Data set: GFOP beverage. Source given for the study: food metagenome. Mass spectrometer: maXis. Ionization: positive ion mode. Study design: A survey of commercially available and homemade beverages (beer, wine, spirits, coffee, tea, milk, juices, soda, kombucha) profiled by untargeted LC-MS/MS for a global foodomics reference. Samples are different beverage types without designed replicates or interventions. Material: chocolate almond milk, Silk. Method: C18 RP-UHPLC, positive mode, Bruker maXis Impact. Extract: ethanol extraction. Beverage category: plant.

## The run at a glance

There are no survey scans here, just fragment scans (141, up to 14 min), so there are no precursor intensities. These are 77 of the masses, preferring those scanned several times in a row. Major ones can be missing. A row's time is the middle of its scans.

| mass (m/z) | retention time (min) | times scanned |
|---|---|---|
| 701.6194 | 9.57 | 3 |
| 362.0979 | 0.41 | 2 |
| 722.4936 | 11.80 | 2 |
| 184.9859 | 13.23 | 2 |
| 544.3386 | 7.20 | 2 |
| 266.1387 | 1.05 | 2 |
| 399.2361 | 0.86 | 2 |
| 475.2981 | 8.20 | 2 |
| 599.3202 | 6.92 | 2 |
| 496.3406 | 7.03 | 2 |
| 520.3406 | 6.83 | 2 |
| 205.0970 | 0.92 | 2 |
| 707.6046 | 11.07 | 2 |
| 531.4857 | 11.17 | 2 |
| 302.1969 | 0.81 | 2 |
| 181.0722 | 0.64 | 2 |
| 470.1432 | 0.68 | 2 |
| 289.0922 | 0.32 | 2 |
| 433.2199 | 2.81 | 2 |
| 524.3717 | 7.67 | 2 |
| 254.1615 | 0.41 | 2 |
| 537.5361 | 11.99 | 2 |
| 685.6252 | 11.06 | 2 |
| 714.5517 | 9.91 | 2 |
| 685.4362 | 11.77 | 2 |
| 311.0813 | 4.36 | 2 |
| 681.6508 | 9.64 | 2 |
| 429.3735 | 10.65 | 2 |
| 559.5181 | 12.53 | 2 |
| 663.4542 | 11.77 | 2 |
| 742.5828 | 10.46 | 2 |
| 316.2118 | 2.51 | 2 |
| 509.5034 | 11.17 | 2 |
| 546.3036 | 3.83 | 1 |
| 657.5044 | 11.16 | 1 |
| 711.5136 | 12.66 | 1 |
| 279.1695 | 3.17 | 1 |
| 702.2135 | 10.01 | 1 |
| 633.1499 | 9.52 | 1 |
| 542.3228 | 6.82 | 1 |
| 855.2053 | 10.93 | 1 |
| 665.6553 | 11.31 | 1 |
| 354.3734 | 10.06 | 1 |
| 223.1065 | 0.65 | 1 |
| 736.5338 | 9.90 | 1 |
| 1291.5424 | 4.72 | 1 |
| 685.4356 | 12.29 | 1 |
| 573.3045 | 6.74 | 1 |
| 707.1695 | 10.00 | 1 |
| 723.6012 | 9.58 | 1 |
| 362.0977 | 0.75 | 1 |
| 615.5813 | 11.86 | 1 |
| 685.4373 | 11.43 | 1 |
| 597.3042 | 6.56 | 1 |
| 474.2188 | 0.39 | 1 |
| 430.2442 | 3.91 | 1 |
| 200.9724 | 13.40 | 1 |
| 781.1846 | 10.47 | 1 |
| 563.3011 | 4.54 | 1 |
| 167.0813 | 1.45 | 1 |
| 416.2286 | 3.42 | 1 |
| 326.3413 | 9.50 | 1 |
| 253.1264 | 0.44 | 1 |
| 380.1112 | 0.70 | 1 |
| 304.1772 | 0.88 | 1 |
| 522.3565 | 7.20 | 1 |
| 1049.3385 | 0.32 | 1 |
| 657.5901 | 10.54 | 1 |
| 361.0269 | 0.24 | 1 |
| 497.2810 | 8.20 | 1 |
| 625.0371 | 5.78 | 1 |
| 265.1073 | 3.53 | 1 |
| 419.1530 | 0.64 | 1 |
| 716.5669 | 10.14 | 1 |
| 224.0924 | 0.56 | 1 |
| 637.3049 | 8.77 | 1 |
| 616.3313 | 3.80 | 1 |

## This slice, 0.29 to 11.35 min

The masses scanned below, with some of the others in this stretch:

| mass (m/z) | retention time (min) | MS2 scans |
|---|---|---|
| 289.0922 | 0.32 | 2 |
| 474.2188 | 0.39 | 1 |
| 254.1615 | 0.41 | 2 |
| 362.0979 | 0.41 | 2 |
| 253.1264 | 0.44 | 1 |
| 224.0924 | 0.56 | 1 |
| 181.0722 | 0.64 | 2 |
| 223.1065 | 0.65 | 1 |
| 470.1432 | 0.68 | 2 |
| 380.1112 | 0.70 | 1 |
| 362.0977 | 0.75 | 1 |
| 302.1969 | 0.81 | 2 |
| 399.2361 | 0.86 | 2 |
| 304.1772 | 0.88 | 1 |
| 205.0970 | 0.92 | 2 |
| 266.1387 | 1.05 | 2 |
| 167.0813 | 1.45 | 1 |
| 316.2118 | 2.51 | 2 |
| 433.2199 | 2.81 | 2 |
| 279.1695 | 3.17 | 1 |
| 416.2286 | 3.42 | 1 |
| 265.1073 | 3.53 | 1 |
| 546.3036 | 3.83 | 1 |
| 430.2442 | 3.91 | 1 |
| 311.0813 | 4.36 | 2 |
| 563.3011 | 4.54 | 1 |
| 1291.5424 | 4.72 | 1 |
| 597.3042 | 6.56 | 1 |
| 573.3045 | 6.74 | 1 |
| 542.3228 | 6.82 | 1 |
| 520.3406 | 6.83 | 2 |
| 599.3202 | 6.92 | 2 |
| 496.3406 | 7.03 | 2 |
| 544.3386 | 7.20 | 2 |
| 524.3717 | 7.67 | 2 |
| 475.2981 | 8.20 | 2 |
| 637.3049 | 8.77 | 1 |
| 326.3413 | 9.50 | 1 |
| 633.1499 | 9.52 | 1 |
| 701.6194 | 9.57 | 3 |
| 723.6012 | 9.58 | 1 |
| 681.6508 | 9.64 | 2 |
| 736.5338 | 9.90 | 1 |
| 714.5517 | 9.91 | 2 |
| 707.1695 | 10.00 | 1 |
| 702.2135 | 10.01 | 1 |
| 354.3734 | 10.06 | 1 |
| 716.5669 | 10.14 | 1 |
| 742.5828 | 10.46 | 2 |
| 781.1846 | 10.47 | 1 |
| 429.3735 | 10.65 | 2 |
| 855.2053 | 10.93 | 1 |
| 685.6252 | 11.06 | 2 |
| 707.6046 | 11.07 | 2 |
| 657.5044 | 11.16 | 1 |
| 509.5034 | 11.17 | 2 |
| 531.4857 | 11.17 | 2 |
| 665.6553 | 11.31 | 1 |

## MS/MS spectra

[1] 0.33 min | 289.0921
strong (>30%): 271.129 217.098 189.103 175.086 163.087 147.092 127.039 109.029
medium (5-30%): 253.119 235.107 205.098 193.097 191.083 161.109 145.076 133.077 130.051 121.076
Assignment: Best ion formula, uncertain: C12H17O8+. Some main peaks are unassigned, so the spectrum may be mixed.

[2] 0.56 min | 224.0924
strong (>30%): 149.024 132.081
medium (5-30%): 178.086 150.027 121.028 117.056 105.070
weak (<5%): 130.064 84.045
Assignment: Composition C11H14NO4+; not identified further. (p = 0.99).
Chance of each structure for C11H13NO4 [M+H]+: N-(3-hydroxypropyl)-1,3-benzodioxole-5-carboxamide, O=C(NCCCO)c1ccc2c(c1)OCO2: 0.06 | 4-(3-hydroxypropylcarbamoyl)benzoic acid, O=C(O)c1ccc(C(=O)NCCCO)cc1: 0.04 | not listed: 0.90
Fragment ions: 84.045 = C4H6NO+ | 105.070 = C8H9+ | 121.028 = C7H5O2+ | 132.081 = C9H10N+ loss of C2H4O4 | 149.024 = C8H5O3+ loss of C3H9NO | 178.086 = C10H12NO2+ loss of CH2O2

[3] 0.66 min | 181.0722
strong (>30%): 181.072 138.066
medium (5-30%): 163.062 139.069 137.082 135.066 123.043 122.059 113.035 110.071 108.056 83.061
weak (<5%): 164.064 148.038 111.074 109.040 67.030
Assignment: Putatively Theobromine (C7H8N4O2, [M+H]+): Cn1cnc2c1c(=O)[nH]c(=O)n2C. Belongs to Organoheterocyclic compounds > Imidazopyrimidines.
Fragment ions: 67.030 = C3H3N2+ | 83.061 = C4H7N2+ loss of C3H2N2O2 | 108.056 = C5H6N3+ loss of C2H3NO2 | 109.040 = C5H5N2O+ loss of C2H4N2O | 110.071 = C5H8N3+ loss of C2HNO2 | 113.035 = C4H5N2O2+ loss of C3H4N2 | 122.059 = C5H6N4+• | 123.043 = C5H5N3O+• | 135.066 = C6H7N4+ loss of CH2O2 | 137.082 = C6H9N4+ loss of CO2 | 138.066 = C6H8N3O+ loss of HNCO | 163.062 = C7H7N4O+ loss of H2O | 181.072 = C7H9N4O2+ precursor

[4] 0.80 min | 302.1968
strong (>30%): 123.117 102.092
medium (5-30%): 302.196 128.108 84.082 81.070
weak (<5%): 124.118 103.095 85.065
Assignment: Tentatively CC1(C)CC(OC(=O)CCC(=O)O)CC(C)(C)N1CCO (C15H27NO5, [M+H]+). (p = 0.66).
Chance of each structure for C15H27NO5 [M+H]+: CC1(C)CC(OC(=O)CCC(=O)O)CC(C)(C)N1CCO: 0.66 | CC1(C)CC(O)CC(C)(C)N1CCOC(=O)CCC(=O)O: 0.05 | CCON1C(C)(C)CC(OC(=O)CCC(=O)O)CC1(C)C: 0.04 | CC(O)N1C(C)(C)CC(OC(=O)CCC(=O)O)CC1(C)C: 0.03 | not listed: 0.22
Fragment ions: 81.070 = C6H9+ | 84.082 = C5H10N+ | 102.092 = C5H12NO+ | 123.117 = C9H15+ | 128.108 = C7H14NO+ | 302.196 = C15H28NO5+ precursor

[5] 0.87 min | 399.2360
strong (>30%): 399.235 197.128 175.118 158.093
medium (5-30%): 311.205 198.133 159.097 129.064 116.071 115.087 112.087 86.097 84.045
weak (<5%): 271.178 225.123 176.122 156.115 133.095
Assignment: Likely formula C17H30N6O5 ([M+H]+, ion C17H31N6O5+). (p = 0.97). Likely class: Polypeptides.
Chance of each structure for C17H30N6O5 [M+H]+: CC(C)CC(NC(=O)C1CCC(=O)N1)C(=O)NC(CCCN=C(N)N)C(=O)O: 0.45 | Pyroglutamylisoleucylarginine, CCC(C)C(NC(=O)C1CCC(=O)N1)C(=O)NC(CCCN=C(N)N)C(=O)O: 0.12 | not listed: 0.43
Fragment ions: 84.045 = C4H6NO+ | 86.097 = C5H12N+ | 112.087 = C5H10N3+ | 115.087 = C5H11N2O+ | 116.071 = C5H10NO2+ | 158.093 = C6H12N3O2+ | 175.118 = C6H15N4O2+ | 197.128 = C10H17N2O2+ | 225.123 = C11H17N2O3+ | 311.205 = C10H27N6O5+ loss of C7H4 | 399.235 = C17H31N6O5+ precursor

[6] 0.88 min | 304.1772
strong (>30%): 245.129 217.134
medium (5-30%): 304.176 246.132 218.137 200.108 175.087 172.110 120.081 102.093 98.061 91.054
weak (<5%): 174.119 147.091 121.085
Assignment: Likely N=C(N)NCCCC1NC(=O)C(Cc2ccccc2)NC1=O or a close isomer (C15H21N5O2, [M+H]+). (p = 0.79). Likely class: Carboxylic acids and derivatives.
Fragment ions: 91.054 = C7H7+ | 120.081 = C8H10N+ | 147.091 = C9H11N2+ | 175.087 = C10H11N2O+ | 200.108 = C13H14NO+ | 217.134 = C13H17N2O+ loss of C2H5N3O | 245.129 = C14H17N2O2+ loss of CH5N3 | 304.176 = C15H22N5O2+ precursor

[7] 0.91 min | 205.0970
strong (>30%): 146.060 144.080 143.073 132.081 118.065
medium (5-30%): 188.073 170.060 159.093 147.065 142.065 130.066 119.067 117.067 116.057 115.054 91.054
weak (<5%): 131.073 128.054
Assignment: Level 2: Tryptophan | C11H12N2O2 | [M+H]+ | O=C(O)C(N)Cc1c[nH]c2ccccc12. Compound class: Organoheterocyclic compounds / Indoles and derivatives.
Fragment ions: 91.054 = C7H7+ | 115.054 = C9H7+ loss of C2H6N2O2 | 117.067 = C4H9N2O2+ loss of C7H4 | 118.065 = C8H8N+ (*c1c[nH]c2ccccc12) | 132.081 = C9H10N+ (*Cc1c[nH]c2ccccc12) | 142.065 = C10H8N+ loss of CH5NO2 | 143.073 = C10H9N+• | 146.060 = C9H8NO+ loss of C2H5NO | 159.093 = C10H11N2+ tryptophan immonium | 170.060 = C11H8NO+ loss of H2O + NH3

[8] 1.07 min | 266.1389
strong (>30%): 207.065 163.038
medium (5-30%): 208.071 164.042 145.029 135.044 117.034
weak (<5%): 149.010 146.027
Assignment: Putatively Caffeoylcholine (C14H20NO4, [M]+): C[N+](C)(C)CCOC(=O)C=Cc1ccc(O)c(O)c1.
Fragment ions: 117.034 = C8H5O+ | 135.044 = C8H7O2+ (*C=Cc1ccc(O)c(O)c1) | 145.029 = C9H5O2+ | 163.038 = C9H7O3+ caffeoyl acylium | 207.065 = C11H11O4+ (*CCOC(=O)C=Cc1ccc(O)c(O)c1)

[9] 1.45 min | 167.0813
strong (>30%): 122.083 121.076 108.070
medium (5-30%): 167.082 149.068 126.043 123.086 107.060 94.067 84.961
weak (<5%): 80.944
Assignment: Likely formula C8H10N2O2 ([M+H]+, ion C8H11N2O2+). (p = 0.99).
Fragment ions: 107.060 = C6H7N2+ loss of C2H4O2 | 121.076 = C7H9N2+ loss of CH2O2 | 122.083 = C7H10N2+• | 167.082 = C8H11N2O2+ precursor

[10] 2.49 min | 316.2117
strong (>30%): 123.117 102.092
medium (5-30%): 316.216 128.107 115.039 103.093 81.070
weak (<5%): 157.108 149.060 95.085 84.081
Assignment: Likely formula C16H29NO5 ([M+H]+, ion C16H30NO5+). (p = 0.91). Likely class: Fatty Acyls.
Chance of each structure for C16H29NO5 [M+H]+: COC(=O)CCC(=O)OCCN1C(C)(C)CC(O)CC1(C)C: 0.11 | CC1(C)CC(OC(=O)CCCC(=O)O)CC(C)(C)N1CCO (in silico): 0.03 | COC(=O)CCC(=O)OC1CC(C)(C)N(CCO)C(C)(C)C1 (in silico): 0.03 | not listed: 0.83
Fragment ions: 81.070 = C6H9+ | 84.081 = C5H10N+ | 102.092 = C5H12NO+ | 115.039 = C5H7O3+ | 123.117 = C9H15+ | 128.107 = C7H14NO+ | 316.216 = C16H30NO5+ precursor

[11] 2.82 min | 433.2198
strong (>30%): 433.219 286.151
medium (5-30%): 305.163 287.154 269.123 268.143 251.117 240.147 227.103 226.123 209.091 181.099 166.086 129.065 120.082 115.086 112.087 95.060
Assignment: Likely formula C20H28N6O5 ([M+H]+, ion C20H29N6O5+). (p = 0.98). Likely class: Polypeptides.
Chance of each structure: N=C(N)NCCCC(NC(=O)C1CCC(=O)N1)C(=O)NC(Cc1ccccc1)C(=O)O as [M+H]+ (in silico): 0.14 | Glu-Arg-Phe, NC(N)=NCCCC(NC(=O)C(N)CCC(=O)O)C(=O)NC(Cc1ccccc1)C(=O)O as [M+H-H2O]+: 0.04 | not listed: 0.82
Fragment ions: 95.060 = C5H7N2+ | 112.087 = C5H10N3+ | 120.082 = C8H10N+ | 166.086 = C9H12NO2+ | 209.091 = C8H11N5O2+• | 226.123 = C15H16NO+ | 227.103 = C10H15N2O4+ | 286.151 = C11H20N5O4+ | 433.219 = C20H29N6O5+ precursor

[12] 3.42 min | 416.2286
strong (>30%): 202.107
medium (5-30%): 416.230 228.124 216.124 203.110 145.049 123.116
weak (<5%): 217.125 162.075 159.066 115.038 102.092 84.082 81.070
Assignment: Likely formula C20H33NO8 ([M+H]+, ion C20H34NO8+). (p = 0.94).
Chance of each structure for C20H33NO8 [M+H]+: COC(=O)CCC(=O)OC1CC(C)(C)N(CCOC(=O)CCC(=O)O)C(C)(C)C1 (in silico): 0.21 | not listed: 0.79
Fragment ions: 123.116 = C9H15+ | 145.049 = C6H9O4+ | 202.107 = C9H16NO4+ | 216.124 = C10H18NO4+ | 228.124 = C11H18NO4+ | 416.230 = C20H34NO8+ precursor

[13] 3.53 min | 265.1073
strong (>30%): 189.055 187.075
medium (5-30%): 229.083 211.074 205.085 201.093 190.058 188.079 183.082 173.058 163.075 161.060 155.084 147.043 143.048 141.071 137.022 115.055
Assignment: Best ion formula, uncertain: C14H17O5+. The call may need more than this one scan. (p = 0.59).
Chance of each structure for C14H16O5 [M+H]+: COc1cc(C(C)C2OC(=O)C=C2C)oc(=O)c1C: 0.28 | not listed: 0.72
Fragment ions: 115.055 = C9H7+ | 141.071 = C11H9+ | 143.048 = C10H7O+ | 147.043 = C9H7O2+ | 161.060 = C10H9O2+ | 163.075 = C10H11O2+ | 183.082 = C13H11O+ | 187.075 = C12H11O2+ loss of C2H6O3 | 189.055 = C11H9O3+ loss of C3H8O2 | 205.085 = C12H13O3+ loss of C2H4O2

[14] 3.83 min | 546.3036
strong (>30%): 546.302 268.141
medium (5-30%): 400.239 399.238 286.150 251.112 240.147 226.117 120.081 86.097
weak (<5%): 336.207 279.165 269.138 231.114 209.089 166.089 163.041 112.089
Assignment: Likely formula C26H39N7O6 ([M+H]+, ion C26H40N7O6+). (p = 0.97). Likely class: Polypeptides.
Chance of each structure for C26H39N7O6 [M+H]+: CC(C)CC(NC(=O)C(CCCNC(=N)N)NC(=O)C1CCC(=O)N1)C(=O)NC(Cc1ccccc1)C(=O)O (in silico): 0.09 | CCC(C)C(NC(=O)C(CCCNC(=N)N)NC(=O)C1CCC(=O)N1)C(=O)NC(Cc1ccccc1)C(=O)O (in silico): 0.08 | not listed: 0.83
Fragment ions: 86.097 = C5H12N+ | 120.081 = C8H10N+ | 209.089 = C5H13N4O5+ | 240.147 = C10H18N5O2+ | 268.141 = C11H18N5O3+ | 269.138 = C14H21O5+ | 286.150 = C11H20N5O4+ | 336.207 = C21H26N3O+ | 546.302 = C26H40N7O6+ precursor

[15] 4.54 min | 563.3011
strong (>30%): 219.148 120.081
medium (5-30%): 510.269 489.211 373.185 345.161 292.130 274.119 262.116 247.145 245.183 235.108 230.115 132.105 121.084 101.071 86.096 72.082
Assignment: Best ion formula, uncertain: C27H43N6O5S+. (p = 0.62).
Fragment ions: 86.096 = C5H12N+ | 101.071 = C4H9N2O+ | 120.081 = C8H10N+ | 219.148 = C11H17N5+• | 235.108 = C12H15N2O3+ | 247.145 = C14H19N2O2+ | 262.116 = C8H16N5O5+ | 292.130 = C14H18N3O4+ | 373.185 = C22H29O3S+

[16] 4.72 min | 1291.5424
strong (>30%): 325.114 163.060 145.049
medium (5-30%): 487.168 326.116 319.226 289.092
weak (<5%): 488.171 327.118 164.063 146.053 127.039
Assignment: C56H90O33, seen as [M+H]+. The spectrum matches Rebaudioside m, C1CC(C)(C(=O)OC2OC(CO)C(O)C(OC3OC(CO)C(O)C(O)C3O)C2OC2OC(CO)C(O)C(O)C2O)C2CCC34CC(=C)C(OC5OC(CO)C(O)C(OC6OC(CO)C(O)C(O)C6O)C5OC5OC(CO)C(O)C(O)C5O)(CCC3C2(C)C1)C4 (MSI level 2). Stereochemistry is not determined.

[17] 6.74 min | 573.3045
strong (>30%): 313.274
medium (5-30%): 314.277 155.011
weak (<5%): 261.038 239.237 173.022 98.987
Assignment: Probably LPI 16:0, C25H49O12P, as [M+H]+. (p = 0.90).
Fragment ions: 155.011 = C3H8O5P+ | 313.274 = C19H37O3+

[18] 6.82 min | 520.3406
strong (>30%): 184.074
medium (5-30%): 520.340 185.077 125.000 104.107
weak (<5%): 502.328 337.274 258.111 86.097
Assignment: Fragments are those of a lysophosphatidylcholine. Mass fits LPC 18:2, C26H50NO7P, as [M+H]+.
Fragment ions: 86.097 = C5H12N+ | 104.107 = C5H14NO+ | 125.000 = C2H6O4P+ | 184.074 = C5H15NO4P+ | 520.340 = C26H51NO7P+ precursor

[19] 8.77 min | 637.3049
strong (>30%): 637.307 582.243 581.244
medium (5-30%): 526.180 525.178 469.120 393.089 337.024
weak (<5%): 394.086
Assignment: Best ion formula, uncertain: C33H51O8P2+. (p = 0.58).
Chance of each structure for C33H50O8P2 [M+H]+: CC(C)(C)c1ccc(OP2(=O)OCC3(CO2)COP(=O)(Oc2ccc(C(C)(C)C)cc2C(C)(C)C)OC3)c(C(C)(C)C)c1: 0.47 | not listed: 0.53
Fragment ions: 337.024 = C11H15O8P2+ | 469.120 = C21H27O8P2+ | 581.244 = C29H43O8P2+ loss of C4H8 | 637.307 = C33H51O8P2+ precursor

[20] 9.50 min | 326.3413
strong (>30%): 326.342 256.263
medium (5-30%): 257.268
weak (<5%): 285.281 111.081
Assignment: Likely formula C21H43NO ([M+H]+, ion C21H44NO+). (p = 0.99). Likely class: Fatty Acyls.
Chance of each structure for C21H43NO [M+H]+: amylamine-C16:0, CCCCCCCCCCCCCCCC(=O)NCCCCC: 0.16 | N-(3-methylbutyl)hexadecanamide, CCCCCCCCCCCCCCCC(=O)NCCC(C)C: 0.10 | CCCCCCCCCCCCCCCC(=O)NCC(C)CC (in silico): 0.06 | not listed: 0.68
Fragment ions: 111.081 = C7H11O+ | 256.263 = C16H34NO+ loss of C5H10 | 326.342 = C21H44NO+ precursor

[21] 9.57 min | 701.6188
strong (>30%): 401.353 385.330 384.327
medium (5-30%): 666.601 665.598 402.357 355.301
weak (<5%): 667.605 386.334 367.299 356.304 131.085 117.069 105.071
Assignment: Best ion formula, uncertain: C44H81N2O4+. (p = 0.67). Likely class: Fatty Acyls.
Chance of each structure for C44H80N2O4 [M+H]+: CCCCCCC(O)CCCCCCCCCCC(=O)NCc1cccc(CNC(=O)CCCCCCCCCCC(O)CCCCCC)c1: 0.28 | CCCCCCC(O)CCCCCCCCCCC(=O)NCc1ccc(CNC(=O)CCCCCCCCCCC(O)CCCCCC)cc1: 0.17 | CCCCCCCC(O)CCCCCCCCCC(=O)NCc1cccc(CNC(=O)CCCCCCCCCC(O)CCCCCCC)c1: 0.03 | not listed: 0.52
Fragment ions: 131.085 = C10H11+ | 355.301 = C25H39O+ | 384.327 = C26H42NO+ | 401.353 = C26H45N2O+ | 665.598 = C44H77N2O2+ loss of 2 H2O

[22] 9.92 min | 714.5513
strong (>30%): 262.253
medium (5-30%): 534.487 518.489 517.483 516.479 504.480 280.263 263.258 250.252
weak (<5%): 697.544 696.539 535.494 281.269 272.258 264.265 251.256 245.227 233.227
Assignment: Tentatively the lipid HexCer 34:2;O3 (C40H75NO9, [M+H]+). (p = 0.53).
Fragment ions: 233.227 = C17H29+ | 245.227 = C18H29+ | 262.253 = C18H32N+ | 272.258 = C16H34NO2+ | 280.263 = C18H34NO+ | 504.480 = C33H62NO2+ | 516.479 = C34H62NO2+ | 696.539 = C40H74NO8+ loss of H2O

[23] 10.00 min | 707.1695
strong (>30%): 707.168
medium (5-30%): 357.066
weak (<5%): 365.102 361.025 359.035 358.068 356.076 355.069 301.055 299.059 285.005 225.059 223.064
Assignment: Reads as siloxane background ion. A better scan would help confirm this. (p = 0.93)

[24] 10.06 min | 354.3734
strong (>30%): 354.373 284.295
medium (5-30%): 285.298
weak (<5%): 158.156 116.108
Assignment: Likely amylamine-C18:0, CCCCCCCCCCCCCCCCCC(=O)NCCCCC or a close isomer (C23H47NO, [M+H]+). (p = 0.82). Likely class: Fatty Acyls.
Chance of each structure for C23H47NO [M+H]+: amylamine-C18:0, CCCCCCCCCCCCCCCCCC(=O)NCCCCC: 0.35 | N-(3-methylbutyl)octadecanamide, CCCCCCCCCCCCCCCCCC(=O)NCCC(C)C: 0.05 | not listed: 0.60
Fragment ions: 116.108 = C6H14NO+ | 284.295 = C18H38NO+ loss of C5H10 | 354.373 = C23H48NO+ precursor

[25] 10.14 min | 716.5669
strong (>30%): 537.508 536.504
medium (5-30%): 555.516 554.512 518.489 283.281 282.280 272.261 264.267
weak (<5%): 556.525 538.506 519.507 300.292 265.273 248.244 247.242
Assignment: Losses from the precursor: C6H10O5 to 554.512, C6H12O6 to 536.504.

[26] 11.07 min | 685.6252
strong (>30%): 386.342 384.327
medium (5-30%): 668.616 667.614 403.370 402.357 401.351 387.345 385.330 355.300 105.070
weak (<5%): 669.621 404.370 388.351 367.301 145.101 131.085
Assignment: Best ion formula, uncertain: C44H81N2O3+. (p = 0.59).
Chance of each structure for C44H80N2O3 [M+H]+: CCCCCCCCCCCCCCCCCC(=O)NCc1cccc(CNC(=O)CCCCCCCCCCC(O)CCCCCC)c1: 0.26 | not listed: 0.74
Fragment ions: 105.070 = C8H9+ | 131.085 = C10H11+ | 355.300 = C25H39O+ | 384.327 = C26H42NO+ | 386.342 = C26H44NO+ | 403.370 = C26H47N2O+ | 667.614 = C44H79N2O2+ loss of H2O

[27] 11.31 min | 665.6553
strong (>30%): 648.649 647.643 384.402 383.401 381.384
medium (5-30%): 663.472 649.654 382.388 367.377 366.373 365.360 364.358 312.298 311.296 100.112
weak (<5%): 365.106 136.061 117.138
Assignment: Likely formula C42H84N2O3 ([M+H]+, ion C42H85N2O3+). (p = 0.99). Likely class: Fatty Acyls.
Chance of each structure for C42H84N2O3 [M+H]+: CCCCCCCCCCCCCCCCCC(=O)NCCCCCCNC(=O)CCCCCCCCCCC(O)CCCCCC (in silico): 0.19 | not listed: 0.81
Fragment ions: 100.112 = C6H14N+ | 311.296 = C20H39O2+ | 364.358 = C24H46NO+ | 366.373 = C24H48NO+ | 381.384 = C24H49N2O+ | 383.401 = C24H51N2O+

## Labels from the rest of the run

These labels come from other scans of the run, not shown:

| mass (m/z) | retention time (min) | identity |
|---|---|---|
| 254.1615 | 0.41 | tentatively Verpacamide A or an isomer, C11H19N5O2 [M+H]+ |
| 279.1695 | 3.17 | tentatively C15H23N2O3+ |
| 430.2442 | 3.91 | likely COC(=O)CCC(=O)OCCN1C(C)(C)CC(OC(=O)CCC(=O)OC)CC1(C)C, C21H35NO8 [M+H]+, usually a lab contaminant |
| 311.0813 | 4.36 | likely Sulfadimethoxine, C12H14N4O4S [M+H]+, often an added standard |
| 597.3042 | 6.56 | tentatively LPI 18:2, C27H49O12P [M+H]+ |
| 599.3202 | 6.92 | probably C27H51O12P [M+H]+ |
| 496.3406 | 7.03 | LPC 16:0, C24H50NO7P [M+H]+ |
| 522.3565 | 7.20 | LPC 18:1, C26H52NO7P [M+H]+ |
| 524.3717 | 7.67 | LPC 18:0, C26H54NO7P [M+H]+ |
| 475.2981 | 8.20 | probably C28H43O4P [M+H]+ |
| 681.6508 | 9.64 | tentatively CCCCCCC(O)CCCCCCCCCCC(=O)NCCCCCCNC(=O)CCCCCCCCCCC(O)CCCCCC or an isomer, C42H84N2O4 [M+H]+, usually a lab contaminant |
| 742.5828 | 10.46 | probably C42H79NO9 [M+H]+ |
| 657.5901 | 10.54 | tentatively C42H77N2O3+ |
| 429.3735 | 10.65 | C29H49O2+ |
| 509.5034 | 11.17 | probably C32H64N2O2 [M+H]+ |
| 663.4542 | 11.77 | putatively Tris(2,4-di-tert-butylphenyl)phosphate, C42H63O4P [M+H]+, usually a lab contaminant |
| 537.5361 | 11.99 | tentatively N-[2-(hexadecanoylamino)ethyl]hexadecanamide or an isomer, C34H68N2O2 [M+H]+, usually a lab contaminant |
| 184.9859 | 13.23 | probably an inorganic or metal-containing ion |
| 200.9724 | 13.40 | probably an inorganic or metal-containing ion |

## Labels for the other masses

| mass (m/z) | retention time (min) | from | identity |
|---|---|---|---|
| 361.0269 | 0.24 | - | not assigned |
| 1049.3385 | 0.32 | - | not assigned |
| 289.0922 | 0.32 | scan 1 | tentatively C12H17O8+ (the spectrum may be mixed) |
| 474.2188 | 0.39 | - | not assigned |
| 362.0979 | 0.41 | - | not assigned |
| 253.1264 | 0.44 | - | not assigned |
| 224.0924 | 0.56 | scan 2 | C11H14NO4+ |
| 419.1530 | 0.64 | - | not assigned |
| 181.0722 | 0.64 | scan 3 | putatively Theobromine, C7H8N4O2 [M+H]+ |
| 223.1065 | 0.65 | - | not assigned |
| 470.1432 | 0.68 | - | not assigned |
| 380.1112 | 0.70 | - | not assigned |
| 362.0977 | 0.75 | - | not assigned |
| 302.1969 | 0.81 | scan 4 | tentatively CC1(C)CC(OC(=O)CCC(=O)O)CC(C)(C)N1CCO, C15H27NO5 [M+H]+, usually a lab contaminant |
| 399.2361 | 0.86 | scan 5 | probably C17H30N6O5 [M+H]+ |
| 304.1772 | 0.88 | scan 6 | likely N=C(N)NCCCC1NC(=O)C(Cc2ccccc2)NC1=O or an isomer, C15H21N5O2 [M+H]+ |
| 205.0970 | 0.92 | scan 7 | putatively Tryptophan, C11H12N2O2 [M+H]+ |
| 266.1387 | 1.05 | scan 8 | putatively Caffeoylcholine, C14H20NO4 [M]+ |
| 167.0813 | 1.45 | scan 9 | probably C8H10N2O2 [M+H]+ |
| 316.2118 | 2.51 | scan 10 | probably C16H29NO5 [M+H]+ |
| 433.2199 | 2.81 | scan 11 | probably C20H28N6O5 [M+H]+ |
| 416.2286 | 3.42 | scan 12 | probably C20H33NO8 [M+H]+ |
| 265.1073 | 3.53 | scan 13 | tentatively C14H17O5+ |
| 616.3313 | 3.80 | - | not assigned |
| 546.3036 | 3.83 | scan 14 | probably C26H39N7O6 [M+H]+ |
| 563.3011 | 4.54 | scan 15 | tentatively C27H43N6O5S+ |
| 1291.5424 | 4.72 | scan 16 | putatively Rebaudioside m or an isomer, C56H90O33 [M+H]+ |
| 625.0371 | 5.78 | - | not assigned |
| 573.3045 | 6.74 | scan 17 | likely LPI 16:0, C25H49O12P [M+H]+ |
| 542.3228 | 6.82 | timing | probably [M+Na]+ of the molecule that gives 520.3406 (LPC 18:2) |
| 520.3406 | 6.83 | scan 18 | LPC 18:2, C26H50NO7P [M+H]+ |
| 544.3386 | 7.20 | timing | probably [M+Na]+ of the molecule that gives 522.3565 (LPC 18:1) |
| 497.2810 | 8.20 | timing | probably [M+Na]+ of the molecule that gives 475.2981 (C28H43O4P) |
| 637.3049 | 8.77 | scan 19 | tentatively C33H51O8P2+ |
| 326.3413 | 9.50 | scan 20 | probably C21H43NO [M+H]+ |
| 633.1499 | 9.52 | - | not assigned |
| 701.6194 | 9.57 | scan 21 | tentatively C44H81N2O4+ |
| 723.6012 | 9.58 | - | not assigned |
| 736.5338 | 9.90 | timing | probably [M+Na]+ of the molecule that gives 714.5517 (tentatively HexCer 34:2;O3) |
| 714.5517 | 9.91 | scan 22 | tentatively HexCer 34:2;O3, C40H75NO9 [M+H]+ |
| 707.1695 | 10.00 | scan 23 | probably a siloxane background ion |
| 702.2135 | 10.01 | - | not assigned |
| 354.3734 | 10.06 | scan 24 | likely amylamine-C18:0 or an isomer, C23H47NO [M+H]+ |
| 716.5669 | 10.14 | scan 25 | not assigned |
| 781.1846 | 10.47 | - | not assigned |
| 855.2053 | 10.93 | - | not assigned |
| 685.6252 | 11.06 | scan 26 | tentatively C44H81N2O3+ |
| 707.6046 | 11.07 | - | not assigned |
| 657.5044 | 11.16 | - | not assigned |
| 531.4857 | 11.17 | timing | probably [M+Na]+ of the molecule that gives 509.5034 (C32H64N2O2) |
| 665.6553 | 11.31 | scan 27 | probably C42H84N2O3 [M+H]+ |
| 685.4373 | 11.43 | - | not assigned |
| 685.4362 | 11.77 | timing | probably [M+Na]+ of the molecule that gives 663.4542 (putatively Tris(2,4-di-tert-butylphenyl)phosphate), usually a lab contaminant |
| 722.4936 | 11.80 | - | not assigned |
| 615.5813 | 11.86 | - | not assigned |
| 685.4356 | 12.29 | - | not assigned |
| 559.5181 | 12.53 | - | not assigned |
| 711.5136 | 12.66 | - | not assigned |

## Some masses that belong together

- At 6.83 min, 2 masses probably come from one molecule, LPC 18:2 (C26H50NO7P): 520.3406 [M+H]+ and 542.3228 [M+Na]+.
- At 7.20 min, 2 masses probably come from one molecule, LPC 18:1 (C26H52NO7P): 522.3565 [M+H]+ and 544.3386 [M+Na]+.
- At 8.20 min, 2 masses probably come from one molecule, C28H43O4P: 475.2981 [M+H]+ and 497.2810 [M+Na]+.
- At 9.91 min, 2 masses probably come from one molecule, tentatively HexCer 34:2;O3 (C40H75NO9): 714.5517 [M+H]+ and 736.5338 [M+Na]+.
- At 11.17 min, 2 masses probably come from one molecule, C32H64N2O2: 509.5034 [M+H]+ and 531.4857 [M+Na]+.
- At 11.77 min, 2 masses probably come from one molecule, putatively Tris(2,4-di-tert-butylphenyl)phosphate (C42H63O4P), usually a lab contaminant: 663.4542 [M+H]+ and 685.4362 [M+Na]+.